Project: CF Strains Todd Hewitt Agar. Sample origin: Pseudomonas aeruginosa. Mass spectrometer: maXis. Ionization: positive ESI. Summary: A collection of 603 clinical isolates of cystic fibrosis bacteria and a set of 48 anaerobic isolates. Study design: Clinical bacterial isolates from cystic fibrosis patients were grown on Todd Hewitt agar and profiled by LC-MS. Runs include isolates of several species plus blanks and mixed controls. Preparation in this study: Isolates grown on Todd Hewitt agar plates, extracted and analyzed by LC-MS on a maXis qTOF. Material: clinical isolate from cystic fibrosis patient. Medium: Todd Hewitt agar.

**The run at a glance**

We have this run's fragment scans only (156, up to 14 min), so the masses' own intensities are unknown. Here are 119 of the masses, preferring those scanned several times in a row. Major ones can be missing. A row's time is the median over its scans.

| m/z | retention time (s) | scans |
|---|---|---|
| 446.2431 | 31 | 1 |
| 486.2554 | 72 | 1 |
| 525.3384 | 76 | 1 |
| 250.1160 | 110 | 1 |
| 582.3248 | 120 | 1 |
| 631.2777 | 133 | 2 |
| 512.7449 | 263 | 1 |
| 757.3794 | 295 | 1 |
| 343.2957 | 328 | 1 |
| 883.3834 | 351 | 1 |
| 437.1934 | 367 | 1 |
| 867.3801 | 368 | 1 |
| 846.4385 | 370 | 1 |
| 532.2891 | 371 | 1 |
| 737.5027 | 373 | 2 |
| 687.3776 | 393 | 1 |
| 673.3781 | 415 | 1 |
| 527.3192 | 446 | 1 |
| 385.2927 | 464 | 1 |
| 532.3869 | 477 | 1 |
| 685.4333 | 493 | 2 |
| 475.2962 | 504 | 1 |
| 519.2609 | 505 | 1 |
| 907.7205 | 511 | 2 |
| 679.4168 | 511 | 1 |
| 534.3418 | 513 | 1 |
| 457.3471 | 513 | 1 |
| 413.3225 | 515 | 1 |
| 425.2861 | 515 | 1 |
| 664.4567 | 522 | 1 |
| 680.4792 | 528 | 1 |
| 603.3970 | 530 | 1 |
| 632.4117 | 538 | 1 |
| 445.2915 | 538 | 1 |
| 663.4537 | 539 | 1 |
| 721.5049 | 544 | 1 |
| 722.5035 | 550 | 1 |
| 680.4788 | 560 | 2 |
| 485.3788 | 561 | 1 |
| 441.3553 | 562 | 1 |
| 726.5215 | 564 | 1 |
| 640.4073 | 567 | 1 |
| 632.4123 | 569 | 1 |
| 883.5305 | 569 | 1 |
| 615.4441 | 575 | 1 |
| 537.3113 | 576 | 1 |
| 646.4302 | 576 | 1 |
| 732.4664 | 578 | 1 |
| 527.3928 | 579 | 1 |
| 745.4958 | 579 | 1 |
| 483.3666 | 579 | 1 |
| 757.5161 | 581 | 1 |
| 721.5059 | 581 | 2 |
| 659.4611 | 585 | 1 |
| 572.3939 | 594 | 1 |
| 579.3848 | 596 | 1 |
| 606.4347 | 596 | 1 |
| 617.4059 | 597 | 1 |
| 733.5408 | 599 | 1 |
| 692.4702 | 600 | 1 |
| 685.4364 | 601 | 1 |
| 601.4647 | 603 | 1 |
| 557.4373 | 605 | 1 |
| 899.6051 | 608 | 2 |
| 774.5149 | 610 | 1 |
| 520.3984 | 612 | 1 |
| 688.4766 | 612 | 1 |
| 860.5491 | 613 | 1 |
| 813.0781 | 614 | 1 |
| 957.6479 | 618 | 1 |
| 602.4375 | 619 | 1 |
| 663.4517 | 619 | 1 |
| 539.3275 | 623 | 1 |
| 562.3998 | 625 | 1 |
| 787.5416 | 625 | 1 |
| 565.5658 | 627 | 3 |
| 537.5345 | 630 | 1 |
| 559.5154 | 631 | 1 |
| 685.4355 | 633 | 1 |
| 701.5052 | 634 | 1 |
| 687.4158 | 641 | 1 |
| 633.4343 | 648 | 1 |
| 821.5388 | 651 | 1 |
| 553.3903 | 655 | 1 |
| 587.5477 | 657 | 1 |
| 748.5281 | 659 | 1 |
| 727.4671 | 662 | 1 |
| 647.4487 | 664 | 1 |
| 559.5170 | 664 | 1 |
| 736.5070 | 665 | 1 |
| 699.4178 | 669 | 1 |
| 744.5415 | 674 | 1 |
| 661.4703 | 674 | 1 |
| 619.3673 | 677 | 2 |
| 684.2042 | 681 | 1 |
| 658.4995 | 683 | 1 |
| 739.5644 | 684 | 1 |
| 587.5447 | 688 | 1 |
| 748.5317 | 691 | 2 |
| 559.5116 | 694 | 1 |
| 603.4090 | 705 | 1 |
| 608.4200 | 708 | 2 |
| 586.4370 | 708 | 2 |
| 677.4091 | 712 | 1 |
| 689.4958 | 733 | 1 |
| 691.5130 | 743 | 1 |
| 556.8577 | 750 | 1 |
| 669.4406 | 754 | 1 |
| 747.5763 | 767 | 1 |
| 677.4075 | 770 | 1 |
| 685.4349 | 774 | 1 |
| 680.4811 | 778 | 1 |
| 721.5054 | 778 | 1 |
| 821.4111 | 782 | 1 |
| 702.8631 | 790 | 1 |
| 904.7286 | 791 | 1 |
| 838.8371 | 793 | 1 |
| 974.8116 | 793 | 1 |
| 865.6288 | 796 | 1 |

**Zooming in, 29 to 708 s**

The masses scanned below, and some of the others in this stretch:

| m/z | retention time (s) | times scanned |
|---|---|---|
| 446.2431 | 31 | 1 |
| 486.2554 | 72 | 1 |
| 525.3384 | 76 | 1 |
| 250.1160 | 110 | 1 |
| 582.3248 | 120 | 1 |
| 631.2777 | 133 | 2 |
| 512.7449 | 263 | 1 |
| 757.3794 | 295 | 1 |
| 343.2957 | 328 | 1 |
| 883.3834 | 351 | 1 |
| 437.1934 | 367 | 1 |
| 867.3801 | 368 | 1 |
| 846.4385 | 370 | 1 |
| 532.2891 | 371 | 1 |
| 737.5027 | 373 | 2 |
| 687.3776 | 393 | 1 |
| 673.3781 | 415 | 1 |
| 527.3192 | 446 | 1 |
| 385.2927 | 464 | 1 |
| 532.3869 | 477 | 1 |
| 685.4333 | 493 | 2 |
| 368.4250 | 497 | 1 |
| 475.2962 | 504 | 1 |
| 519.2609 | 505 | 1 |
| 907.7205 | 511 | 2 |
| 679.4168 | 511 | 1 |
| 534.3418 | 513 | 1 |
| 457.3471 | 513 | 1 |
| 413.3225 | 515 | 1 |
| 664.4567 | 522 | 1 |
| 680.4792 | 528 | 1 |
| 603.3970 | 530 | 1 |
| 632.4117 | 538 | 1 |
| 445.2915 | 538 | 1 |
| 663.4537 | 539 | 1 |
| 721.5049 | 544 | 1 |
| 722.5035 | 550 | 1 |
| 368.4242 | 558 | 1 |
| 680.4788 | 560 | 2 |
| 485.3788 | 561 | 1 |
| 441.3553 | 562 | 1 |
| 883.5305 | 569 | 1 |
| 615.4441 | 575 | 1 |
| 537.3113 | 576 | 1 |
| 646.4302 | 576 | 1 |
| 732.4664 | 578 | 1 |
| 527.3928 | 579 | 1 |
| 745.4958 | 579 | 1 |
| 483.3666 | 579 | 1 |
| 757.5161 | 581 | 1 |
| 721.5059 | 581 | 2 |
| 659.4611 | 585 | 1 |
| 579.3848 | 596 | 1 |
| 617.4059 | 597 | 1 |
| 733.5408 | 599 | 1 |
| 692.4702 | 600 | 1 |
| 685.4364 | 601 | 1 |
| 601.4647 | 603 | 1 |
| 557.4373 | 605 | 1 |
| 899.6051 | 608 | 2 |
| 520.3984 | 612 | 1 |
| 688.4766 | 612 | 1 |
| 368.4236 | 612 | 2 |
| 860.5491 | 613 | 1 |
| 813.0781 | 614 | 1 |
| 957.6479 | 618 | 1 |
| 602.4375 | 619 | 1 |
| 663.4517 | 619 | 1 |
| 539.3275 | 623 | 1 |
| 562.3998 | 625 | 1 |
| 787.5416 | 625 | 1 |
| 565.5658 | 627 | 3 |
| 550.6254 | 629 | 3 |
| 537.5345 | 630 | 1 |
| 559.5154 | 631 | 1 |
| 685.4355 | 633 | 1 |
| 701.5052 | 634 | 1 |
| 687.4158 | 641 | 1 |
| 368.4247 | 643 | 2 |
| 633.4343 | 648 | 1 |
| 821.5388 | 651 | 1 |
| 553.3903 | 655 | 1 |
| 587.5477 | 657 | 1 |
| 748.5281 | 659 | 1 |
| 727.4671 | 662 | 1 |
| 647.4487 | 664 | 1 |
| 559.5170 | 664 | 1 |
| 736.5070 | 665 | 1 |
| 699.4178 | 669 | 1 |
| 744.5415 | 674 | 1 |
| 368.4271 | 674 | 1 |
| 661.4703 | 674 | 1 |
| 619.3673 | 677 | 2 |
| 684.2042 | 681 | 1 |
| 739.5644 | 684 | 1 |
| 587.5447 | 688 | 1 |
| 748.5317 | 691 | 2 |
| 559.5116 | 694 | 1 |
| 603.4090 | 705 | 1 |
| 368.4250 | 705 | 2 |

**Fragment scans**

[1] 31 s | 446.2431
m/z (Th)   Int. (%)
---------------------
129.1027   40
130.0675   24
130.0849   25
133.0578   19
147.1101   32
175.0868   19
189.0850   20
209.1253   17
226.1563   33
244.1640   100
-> Ion C19H36N5O5S+, likely [M+H]+ of C19H35N5O5S; structure open. (p = 0.92). Likely class: Polypeptides. This scan alone may not settle the call.
Chance of each structure for C19H35N5O5S [M+H]+: CSCCC(N)C(=O)NC(C)C(=O)N1CCCC1C(=O)NC(CCCCN)C(=O)O (in silico) (19%) | something else (81%)
Assigned peaks: 129.1027: C6H13N2O+ | 130.0675: C6H12NS+ | 130.0849: C6H12NO2+ | 175.0868: C10H11N2O+ | 244.1640: C11H22N3O3+

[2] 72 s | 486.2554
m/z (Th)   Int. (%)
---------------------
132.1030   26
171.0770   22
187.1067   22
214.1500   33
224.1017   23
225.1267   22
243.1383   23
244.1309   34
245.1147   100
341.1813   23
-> Tentative composition C21H36N5O8+. The call may need more than this one scan. (p = 0.61).
Assigned peaks: 171.0770: C7H11N2O3+ | 187.1067: C8H15N2O3+ | 224.1017: C10H14N3O3+ | 225.1267: C16H17O+ | 243.1383: C16H19O2+ | 341.1813: C15H25N4O5+ (loss of C6H11NO3)

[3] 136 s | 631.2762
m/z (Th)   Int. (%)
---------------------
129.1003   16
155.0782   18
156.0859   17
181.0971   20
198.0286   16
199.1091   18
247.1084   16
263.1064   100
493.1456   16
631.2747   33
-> Tentative composition C26H43N6O10S+. This scan alone may not settle the call. (p = 0.60).
Chance of each structure for C26H42N6O10S [M+H]+: CS(=O)CCC(NC(=O)C1CCCN1C(=O)C(CCC(=O)O)NC(=O)C(CCCCN)NC(=O)C1CCC(=O)N1)C(=O)O (in silico) (12%) | something else (88%)
Assigned peaks: 181.0971: C9H13N2O2+ | 631.2747: C26H43N6O10S+ (precursor)

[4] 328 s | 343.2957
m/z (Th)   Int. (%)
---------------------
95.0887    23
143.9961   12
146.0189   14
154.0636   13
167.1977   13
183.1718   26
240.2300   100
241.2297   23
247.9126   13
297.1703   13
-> Tentative composition C19H39N2O3+. Much of the strong signal is not assigned to this ion.

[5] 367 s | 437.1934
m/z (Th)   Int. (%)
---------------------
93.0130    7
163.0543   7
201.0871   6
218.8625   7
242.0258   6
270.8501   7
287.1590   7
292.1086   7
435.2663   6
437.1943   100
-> Composition C24H30NaO6+; not identified further. This ion alone may not settle the call.

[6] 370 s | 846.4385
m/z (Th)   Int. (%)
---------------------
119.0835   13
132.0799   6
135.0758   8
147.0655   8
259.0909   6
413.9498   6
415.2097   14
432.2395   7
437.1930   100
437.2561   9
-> Tentative composition C48H64NO12+. This ion alone may not settle the call. (p = 0.68).
Assigned peaks: 132.0799: C9H10N+ | 147.0655: C6H11O4+ | 415.2097: C24H31O6+ | 437.1930: C26H29O6+

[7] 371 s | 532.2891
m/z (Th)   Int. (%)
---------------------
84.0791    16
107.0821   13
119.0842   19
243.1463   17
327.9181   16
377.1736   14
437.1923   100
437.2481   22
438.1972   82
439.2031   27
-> Low-mass fragments fit 84.0791 C5H10N+. Often a marker: 84.0791 (lysine or pipecolate immonium); isomers are possible.

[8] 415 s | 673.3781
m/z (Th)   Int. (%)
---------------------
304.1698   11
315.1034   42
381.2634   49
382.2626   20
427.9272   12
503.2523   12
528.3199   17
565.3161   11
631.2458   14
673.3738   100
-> Composition C32H58NaO13+; not identified further. This scan alone may not settle the call.

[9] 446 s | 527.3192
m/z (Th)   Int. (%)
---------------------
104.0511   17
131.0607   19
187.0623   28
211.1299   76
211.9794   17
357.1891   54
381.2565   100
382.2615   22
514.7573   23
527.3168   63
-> Tentative composition C26H48NaO9+.

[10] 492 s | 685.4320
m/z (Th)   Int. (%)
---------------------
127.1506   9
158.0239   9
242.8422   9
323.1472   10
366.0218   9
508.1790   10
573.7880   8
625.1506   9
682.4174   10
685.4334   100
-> Tentative composition C42H63NaO4P+. This ion alone may not settle the call.

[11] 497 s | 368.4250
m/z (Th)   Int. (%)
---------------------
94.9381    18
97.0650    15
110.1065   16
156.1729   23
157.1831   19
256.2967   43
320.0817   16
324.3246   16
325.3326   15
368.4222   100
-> Ion C25H54N+, likely [M]+ of C25H54N; structure open. Much of the strong signal is not assigned to this ion.

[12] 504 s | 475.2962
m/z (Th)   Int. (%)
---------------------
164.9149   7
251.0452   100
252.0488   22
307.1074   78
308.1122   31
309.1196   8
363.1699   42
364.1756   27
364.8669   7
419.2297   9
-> Tentatively bis(2,4-ditert-butylphenyl) hydrogen phosphate, CC(C)(C)c1ccc(OP(=O)(O)Oc2ccc(C(C)(C)C)cc2C(C)(C)C)c(C(C)(C)C)c1 (C28H43O4P, [M+H]+). (p = 0.66).
Chance of each structure for C28H43O4P [M+H]+: bis(2,4-ditert-butylphenyl) hydrogen phosphate, CC(C)(C)c1ccc(OP(=O)(O)Oc2ccc(C(C)(C)C)cc2C(C)(C)C)c(C(C)(C)C)c1 (66%) | something else (34%)
Assigned peaks: 251.0452: C12H12O4P+ | 307.1074: C16H20O4P+ (loss of C12H24) | 363.1699: C20H28O4P+ (loss of C8H16) | 419.2297: C24H36O4P+ (loss of C4H8)

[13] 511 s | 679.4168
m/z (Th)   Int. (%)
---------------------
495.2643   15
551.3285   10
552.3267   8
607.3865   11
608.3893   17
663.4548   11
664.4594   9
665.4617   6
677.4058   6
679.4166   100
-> Tentative composition C39H60NaO8+. This ion alone may not settle the call.

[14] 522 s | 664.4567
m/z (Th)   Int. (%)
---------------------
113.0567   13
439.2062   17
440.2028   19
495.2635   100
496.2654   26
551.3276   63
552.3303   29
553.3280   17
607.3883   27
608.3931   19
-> Tentative composition C42H64O4P+. What was isolated is the M+1 isotope of that ion. (p = 0.74)

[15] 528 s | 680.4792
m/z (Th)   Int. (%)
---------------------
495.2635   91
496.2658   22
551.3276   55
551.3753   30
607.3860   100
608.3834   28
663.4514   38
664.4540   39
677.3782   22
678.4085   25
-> Tentative composition C42H67NO4P+.

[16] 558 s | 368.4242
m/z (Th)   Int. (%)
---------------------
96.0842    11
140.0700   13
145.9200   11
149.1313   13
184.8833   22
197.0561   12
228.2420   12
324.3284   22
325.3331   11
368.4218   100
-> Tentative composition C25H54N+. This scan alone may not settle the call. Much of the strong signal is not assigned to this ion.

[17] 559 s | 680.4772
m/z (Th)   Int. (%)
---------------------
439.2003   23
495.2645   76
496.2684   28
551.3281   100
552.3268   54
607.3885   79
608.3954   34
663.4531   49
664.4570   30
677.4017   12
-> [M+NH4]+ of C42H63O4P; probably Tris(2,4-di-tert-butylphenyl)phosphate, CC(C)(C)c1ccc(OP(=O)(Oc2ccc(C(C)(C)C)cc2C(C)(C)C)Oc2ccc(C(C)(C)C)cc2C(C)(C)C)c(C(C)(C)C)c1 or a near isomer. (p = 0.83). Likely class: Organic phosphoric acids and derivatives.
Chance of each structure for C42H63O4P [M+NH4]+: Tris(2,4-di-tert-butylphenyl)phosphate, CC(C)(C)c1ccc(OP(=O)(Oc2ccc(C(C)(C)C)cc2C(C)(C)C)Oc2ccc(C(C)(C)C)cc2C(C)(C)C)c(C(C)(C)C)c1 (42%) | something else (58%)
Assigned peaks: 439.2003: C26H32O4P+ | 495.2645: C30H40O4P+ (loss of C12H27N) | 551.3281: C34H48O4P+ (loss of C8H19N) | 607.3885: C38H56O4P+ (loss of C4H11N) | 663.4531: C42H64O4P+ (loss of NH3)

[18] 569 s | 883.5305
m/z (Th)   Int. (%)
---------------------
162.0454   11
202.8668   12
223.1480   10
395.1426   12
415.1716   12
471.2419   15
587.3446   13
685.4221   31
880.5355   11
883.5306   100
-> A weak lead: PI 36:3, C45H81O13P, [M+Na]+. This ion alone may not settle the call. (p = 0.52).
Assigned peaks: 223.1480: C17H19+ | 883.5306: C45H81NaO13P+ (precursor)

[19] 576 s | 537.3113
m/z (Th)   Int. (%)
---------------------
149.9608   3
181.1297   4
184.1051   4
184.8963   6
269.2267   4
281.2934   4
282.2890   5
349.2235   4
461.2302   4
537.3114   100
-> Tentative composition C31H47NaO4P+. This ion alone may not settle the call.

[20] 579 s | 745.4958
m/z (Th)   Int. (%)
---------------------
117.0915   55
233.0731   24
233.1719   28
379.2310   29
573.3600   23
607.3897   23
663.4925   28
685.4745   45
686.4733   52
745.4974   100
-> Tentative composition C38H75NaO10P+. This scan alone may not settle the call.

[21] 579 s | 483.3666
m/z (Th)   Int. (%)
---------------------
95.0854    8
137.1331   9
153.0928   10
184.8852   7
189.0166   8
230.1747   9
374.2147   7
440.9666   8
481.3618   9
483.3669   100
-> Tentative composition C26H52NaO6+. This ion alone may not settle the call.

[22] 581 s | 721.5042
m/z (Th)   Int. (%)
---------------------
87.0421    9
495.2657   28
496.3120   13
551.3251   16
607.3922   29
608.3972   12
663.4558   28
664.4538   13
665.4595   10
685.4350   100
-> Tentative composition C44H70N2O4P+. This ion alone may not settle the call. (p = 0.64).
Assigned peaks: 495.2657: C30H40O4P+ | 551.3251: C34H48O4P+ (loss of C10H22N2) | 663.4558: C42H64O4P+ (loss of C2H6N2)

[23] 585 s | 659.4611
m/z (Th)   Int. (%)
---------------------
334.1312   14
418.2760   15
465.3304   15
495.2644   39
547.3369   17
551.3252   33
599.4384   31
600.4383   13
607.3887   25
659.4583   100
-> Ion C36H64N2NaO7+, likely [M+Na]+ of C36H64N2O7; structure open. This scan alone may not settle the call. (p = 0.82).
Assigned peaks: 547.3369: C28H48N2NaO7+ (loss of C8H16) | 599.4384: C34H60N2NaO5+ (loss of C2H4O2) | 659.4583: C36H64N2NaO7+ (precursor)

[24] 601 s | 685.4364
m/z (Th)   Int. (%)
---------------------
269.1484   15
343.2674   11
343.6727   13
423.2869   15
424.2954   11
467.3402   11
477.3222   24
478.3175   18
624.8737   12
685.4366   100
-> Tentative composition C42H63NaO4P+. This ion alone may not settle the call.

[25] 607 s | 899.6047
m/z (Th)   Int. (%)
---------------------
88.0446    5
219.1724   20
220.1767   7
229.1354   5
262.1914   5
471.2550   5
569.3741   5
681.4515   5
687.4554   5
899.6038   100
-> Tentative composition C56H83O9+. This ion alone may not settle the call.

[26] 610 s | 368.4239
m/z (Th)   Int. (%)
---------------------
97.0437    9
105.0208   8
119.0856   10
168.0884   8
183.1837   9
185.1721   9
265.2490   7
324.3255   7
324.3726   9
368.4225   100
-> Tentative composition C25H54N+. This scan alone may not settle the call.

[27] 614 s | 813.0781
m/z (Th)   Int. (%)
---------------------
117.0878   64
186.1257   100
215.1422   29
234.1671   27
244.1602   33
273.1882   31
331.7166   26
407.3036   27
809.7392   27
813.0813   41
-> Unknown.

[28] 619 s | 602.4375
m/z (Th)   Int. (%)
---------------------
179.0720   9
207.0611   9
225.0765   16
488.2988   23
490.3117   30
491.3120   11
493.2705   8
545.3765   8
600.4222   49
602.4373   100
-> Tentative composition C34H61NNaO6+. This scan alone may not settle the call. (p = 0.75).
Assigned peaks: 207.0611: C9H12NaO4+ | 225.0765: C11H13O5+ | 488.2988: C26H43NNaO6+ (loss of C8H18) | 490.3117: C26H45NNaO6+ (loss of C8H16) | 545.3765: C31H54NaO6+ (loss of C3H7N) | 602.4373: C34H61NNaO6+ (precursor)

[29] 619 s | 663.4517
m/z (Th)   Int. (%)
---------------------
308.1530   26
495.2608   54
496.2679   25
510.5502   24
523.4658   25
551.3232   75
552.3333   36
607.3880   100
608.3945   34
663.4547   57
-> Losses from the precursor: C4H8 to 607.3880.

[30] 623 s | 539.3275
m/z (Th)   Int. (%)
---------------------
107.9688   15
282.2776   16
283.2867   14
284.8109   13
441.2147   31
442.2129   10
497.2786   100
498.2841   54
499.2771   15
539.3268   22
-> Ion C31H49NaO4P+, likely [M+Na]+ of C31H49O4P; structure open. This ion alone may not settle the call. (p = 0.87).
Assigned peaks: 441.2147: C24H35NaO4P+ (loss of C7H14) | 497.2786: C28H43NaO4P+ (loss of C3H6) | 539.3268: C31H49NaO4P+ (precursor)

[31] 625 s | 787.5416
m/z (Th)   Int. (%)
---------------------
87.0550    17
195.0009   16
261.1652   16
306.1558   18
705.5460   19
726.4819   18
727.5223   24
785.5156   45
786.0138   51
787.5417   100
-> Losses from the precursor: C2H4O2 to 727.5223. Low-mass fragments fit 87.0550 C3H7N2O+.

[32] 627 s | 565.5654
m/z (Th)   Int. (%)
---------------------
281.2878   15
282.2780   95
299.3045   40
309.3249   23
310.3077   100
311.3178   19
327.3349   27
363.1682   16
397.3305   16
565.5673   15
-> Tentative composition C36H73N2O2+. (p = 0.59).
Chance of each structure for C36H72N2O2 [M+H]+: N-[2-(hexadecanoylamino)ethyl]octadecanamide, CCCCCCCCCCCCCCCCCC(=O)NCCNC(=O)CCCCCCCCCCCCCCC (32%) | N-[4-(hexadecanoylamino)butyl]hexadecanamide, CCCCCCCCCCCCCCCC(=O)NCCCCNC(=O)CCCCCCCCCCCCCCC (9%) | something else (59%)
Assigned peaks: 282.2780: C18H36NO+ | 299.3045: C18H39N2O+ | 309.3249: C20H41N2+ | 310.3077: C20H40NO+ | 327.3349: C20H43N2O+ | 565.5673: C36H73N2O2+ (precursor)

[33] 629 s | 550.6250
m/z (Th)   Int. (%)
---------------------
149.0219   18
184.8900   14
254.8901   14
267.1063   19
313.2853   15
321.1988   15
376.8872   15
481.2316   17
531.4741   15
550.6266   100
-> Tentative composition C38H80N+. This scan alone may not settle the call. Much of the strong signal is not assigned to this ion.

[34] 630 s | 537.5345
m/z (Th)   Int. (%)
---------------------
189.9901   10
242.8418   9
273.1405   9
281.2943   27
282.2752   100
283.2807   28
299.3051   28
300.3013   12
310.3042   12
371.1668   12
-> Tentative composition C34H69N2O2+. Much of the strong signal is not assigned to this ion.

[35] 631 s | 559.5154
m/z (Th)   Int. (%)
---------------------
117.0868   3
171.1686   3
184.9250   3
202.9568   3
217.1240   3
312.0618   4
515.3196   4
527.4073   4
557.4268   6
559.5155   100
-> Tentative composition C34H68N2NaO2+. This ion alone may not settle the call.

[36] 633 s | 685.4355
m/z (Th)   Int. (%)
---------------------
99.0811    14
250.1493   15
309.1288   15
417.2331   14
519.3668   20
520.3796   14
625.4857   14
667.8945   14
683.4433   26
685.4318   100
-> Tentative composition C42H63NaO4P+. This ion alone may not settle the call.

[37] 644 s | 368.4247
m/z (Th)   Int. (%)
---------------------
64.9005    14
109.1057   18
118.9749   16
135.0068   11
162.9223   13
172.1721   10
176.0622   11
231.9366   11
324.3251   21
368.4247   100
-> Composition C25H54N+; not identified further. This scan alone may not settle the call.

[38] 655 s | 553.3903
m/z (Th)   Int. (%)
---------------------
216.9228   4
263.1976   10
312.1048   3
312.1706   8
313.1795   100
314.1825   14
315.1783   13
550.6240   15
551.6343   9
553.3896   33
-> Tentative composition C30H58NaO5S+. (p = 0.67).
Chance of each structure for C30H58O5S [M+Na]+: Didodecyl 3,3'-sulphinylbispropionate, CCCCCCCCCCCCOC(=O)CC[S+]([O-])CCC(=O)OCCCCCCCCCCCC (35%) | something else (65%)

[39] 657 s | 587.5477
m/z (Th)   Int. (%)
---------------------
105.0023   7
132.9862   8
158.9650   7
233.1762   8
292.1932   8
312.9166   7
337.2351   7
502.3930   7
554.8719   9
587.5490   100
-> Tentative composition C36H72N2NaO2+. This ion alone may not settle the call.

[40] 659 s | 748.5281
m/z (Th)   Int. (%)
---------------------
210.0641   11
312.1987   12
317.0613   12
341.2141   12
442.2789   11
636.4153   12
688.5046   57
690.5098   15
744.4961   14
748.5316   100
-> Tentative composition C41H75NNaO9+. This ion alone may not settle the call. (p = 0.58).
Assigned peaks: 312.1987: C13H30NO7+ | 341.2141: C15H33O8+ | 688.5046: C39H71NNaO7+ (loss of C2H4O2) | 748.5316: C41H75NNaO9+ (precursor)

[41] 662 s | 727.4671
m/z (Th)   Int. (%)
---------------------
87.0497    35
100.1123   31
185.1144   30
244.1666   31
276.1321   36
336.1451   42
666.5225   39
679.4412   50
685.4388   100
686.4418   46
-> Low-mass fragments fit 100.1123 C6H14N+.

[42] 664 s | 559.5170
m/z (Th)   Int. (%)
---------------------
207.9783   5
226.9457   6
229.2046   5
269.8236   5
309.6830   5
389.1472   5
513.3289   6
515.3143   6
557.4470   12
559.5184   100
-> Tentative composition C34H68N2NaO2+. This ion alone may not settle the call.

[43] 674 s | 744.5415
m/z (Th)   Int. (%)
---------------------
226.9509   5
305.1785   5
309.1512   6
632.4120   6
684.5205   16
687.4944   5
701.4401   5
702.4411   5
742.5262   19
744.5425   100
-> Losses from the precursor: C2H4O2 to 684.5205.

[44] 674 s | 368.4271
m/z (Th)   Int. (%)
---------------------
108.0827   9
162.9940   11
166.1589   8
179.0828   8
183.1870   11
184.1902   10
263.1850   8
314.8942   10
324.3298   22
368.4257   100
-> Tentative composition C25H54N+. This scan alone may not settle the call.

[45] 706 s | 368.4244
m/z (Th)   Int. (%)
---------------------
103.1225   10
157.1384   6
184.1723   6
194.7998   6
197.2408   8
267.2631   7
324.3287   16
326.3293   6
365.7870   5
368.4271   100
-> Tentative composition C25H54N+.

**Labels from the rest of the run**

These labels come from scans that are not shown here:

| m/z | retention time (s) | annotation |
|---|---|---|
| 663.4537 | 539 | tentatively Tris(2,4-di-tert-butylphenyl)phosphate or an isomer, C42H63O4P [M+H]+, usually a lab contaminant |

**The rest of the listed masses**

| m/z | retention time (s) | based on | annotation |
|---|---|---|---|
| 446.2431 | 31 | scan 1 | probably C19H35N5O5S [M+H]+ |
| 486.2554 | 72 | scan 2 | tentatively C21H36N5O8+ |
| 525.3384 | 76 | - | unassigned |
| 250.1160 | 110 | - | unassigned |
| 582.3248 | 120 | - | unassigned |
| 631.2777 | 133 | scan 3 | tentatively C26H43N6O10S+ |
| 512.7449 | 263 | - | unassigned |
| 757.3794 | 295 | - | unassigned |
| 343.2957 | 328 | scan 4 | tentatively C19H39N2O3+ (the spectrum may be mixed) |
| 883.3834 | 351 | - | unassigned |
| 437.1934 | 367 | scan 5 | probably C24H30NaO6+ |
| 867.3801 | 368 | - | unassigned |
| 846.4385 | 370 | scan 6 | tentatively C48H64NO12+ |
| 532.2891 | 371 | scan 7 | unassigned |
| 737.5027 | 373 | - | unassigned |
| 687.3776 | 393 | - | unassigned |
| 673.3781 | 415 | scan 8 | probably C32H58NaO13+ |
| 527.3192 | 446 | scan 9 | tentatively C26H48NaO9+ |
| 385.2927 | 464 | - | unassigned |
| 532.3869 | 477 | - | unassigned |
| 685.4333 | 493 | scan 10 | tentatively C42H63NaO4P+ |
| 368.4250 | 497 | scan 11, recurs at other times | probably C25H54N [M]+ (the spectrum may be mixed) (perhaps background, or a peak's tail) |
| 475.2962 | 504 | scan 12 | tentatively bis(2,4-ditert-butylphenyl) hydrogen phosphate, C28H43O4P [M+H]+, usually a lab contaminant |
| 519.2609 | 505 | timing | probably [M+2Na-H]+ of the molecule that gives 475.2962 (C28H43O4P), usually a lab contaminant |
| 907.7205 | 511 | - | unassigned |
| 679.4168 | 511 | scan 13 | tentatively C39H60NaO8+ |
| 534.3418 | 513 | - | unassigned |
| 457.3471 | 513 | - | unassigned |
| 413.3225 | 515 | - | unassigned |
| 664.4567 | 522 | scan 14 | perhaps an isotope peak of C42H64O4P+ |
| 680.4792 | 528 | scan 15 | tentatively C42H67NO4P+ |
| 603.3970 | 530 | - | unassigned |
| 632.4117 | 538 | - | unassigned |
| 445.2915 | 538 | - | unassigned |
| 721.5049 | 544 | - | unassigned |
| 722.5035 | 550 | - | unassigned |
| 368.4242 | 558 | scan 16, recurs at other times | tentatively C25H54N+ (the spectrum may be mixed) (perhaps background, or a peak's tail) |
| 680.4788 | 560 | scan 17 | likely Tris(2,4-di-tert-butylphenyl)phosphate or an isomer, C42H63O4P [M+NH4]+, usually a lab contaminant |
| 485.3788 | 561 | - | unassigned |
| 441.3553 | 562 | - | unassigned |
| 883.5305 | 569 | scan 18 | tentatively PI 36:3, C45H81O13P [M+Na]+ |
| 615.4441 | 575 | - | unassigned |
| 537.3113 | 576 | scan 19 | tentatively C31H47NaO4P+ |
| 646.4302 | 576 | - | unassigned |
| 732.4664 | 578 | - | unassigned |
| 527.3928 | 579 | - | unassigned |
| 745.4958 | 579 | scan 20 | tentatively C38H75NaO10P+ |
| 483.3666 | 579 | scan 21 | tentatively C26H52NaO6+ |
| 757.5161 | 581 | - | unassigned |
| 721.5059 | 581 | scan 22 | tentatively C44H70N2O4P+ |
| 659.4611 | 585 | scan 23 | probably C36H64N2O7 [M+Na]+ |
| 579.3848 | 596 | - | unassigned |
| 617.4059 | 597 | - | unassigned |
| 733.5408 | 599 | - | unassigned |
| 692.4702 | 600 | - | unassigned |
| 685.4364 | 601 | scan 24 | tentatively C42H63NaO4P+ |
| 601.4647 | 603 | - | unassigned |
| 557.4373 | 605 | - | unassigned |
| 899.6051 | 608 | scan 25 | tentatively C56H83O9+ |
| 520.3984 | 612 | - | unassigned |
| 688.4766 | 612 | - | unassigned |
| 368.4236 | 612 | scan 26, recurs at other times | tentatively C25H54N+ (perhaps background, or a peak's tail) |
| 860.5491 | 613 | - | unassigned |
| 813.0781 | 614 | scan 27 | unassigned |
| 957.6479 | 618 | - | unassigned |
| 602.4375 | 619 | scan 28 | tentatively C34H61NNaO6+ |
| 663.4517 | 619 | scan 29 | unassigned |
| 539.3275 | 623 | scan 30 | probably C31H49O4P [M+Na]+ |
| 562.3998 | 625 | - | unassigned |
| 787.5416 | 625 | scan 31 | unassigned |
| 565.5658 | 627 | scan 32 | tentatively C36H73N2O2+ |
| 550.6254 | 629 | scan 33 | tentatively C38H80N+ (the spectrum may be mixed) |
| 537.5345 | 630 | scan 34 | tentatively C34H69N2O2+ (the spectrum may be mixed) |
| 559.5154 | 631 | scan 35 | tentatively C34H68N2NaO2+ |
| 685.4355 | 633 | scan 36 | tentatively C42H63NaO4P+ |
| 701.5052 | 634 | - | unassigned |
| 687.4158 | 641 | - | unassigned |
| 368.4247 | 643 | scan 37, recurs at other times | probably C25H54N+ (perhaps background, or a peak's tail) |
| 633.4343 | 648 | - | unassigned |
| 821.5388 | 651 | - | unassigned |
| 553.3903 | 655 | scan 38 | tentatively C30H58NaO5S+ |
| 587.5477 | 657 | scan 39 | tentatively C36H72N2NaO2+ |
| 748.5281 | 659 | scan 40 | tentatively C41H75NNaO9+ |
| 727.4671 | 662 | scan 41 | unassigned |
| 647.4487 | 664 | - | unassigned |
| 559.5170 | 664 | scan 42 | tentatively C34H68N2NaO2+ |
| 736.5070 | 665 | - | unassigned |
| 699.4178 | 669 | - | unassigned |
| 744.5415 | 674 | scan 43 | unassigned |
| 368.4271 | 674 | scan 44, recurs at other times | tentatively C25H54N+ (perhaps background, or a peak's tail) |
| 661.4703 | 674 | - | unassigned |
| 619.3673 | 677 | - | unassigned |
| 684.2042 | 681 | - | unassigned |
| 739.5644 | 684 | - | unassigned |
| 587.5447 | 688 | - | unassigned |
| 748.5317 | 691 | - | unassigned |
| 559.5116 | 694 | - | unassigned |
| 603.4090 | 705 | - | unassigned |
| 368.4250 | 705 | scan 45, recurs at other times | tentatively C25H54N+ (perhaps background, or a peak's tail) |

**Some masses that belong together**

- At 504 s, 2 masses probably come from one molecule, tentatively bis(2,4-ditert-butylphenyl) hydrogen phosphate (C28H43O4P), usually a lab contaminant: 475.2962 [M+H]+ and 519.2609 [M+2Na-H]+.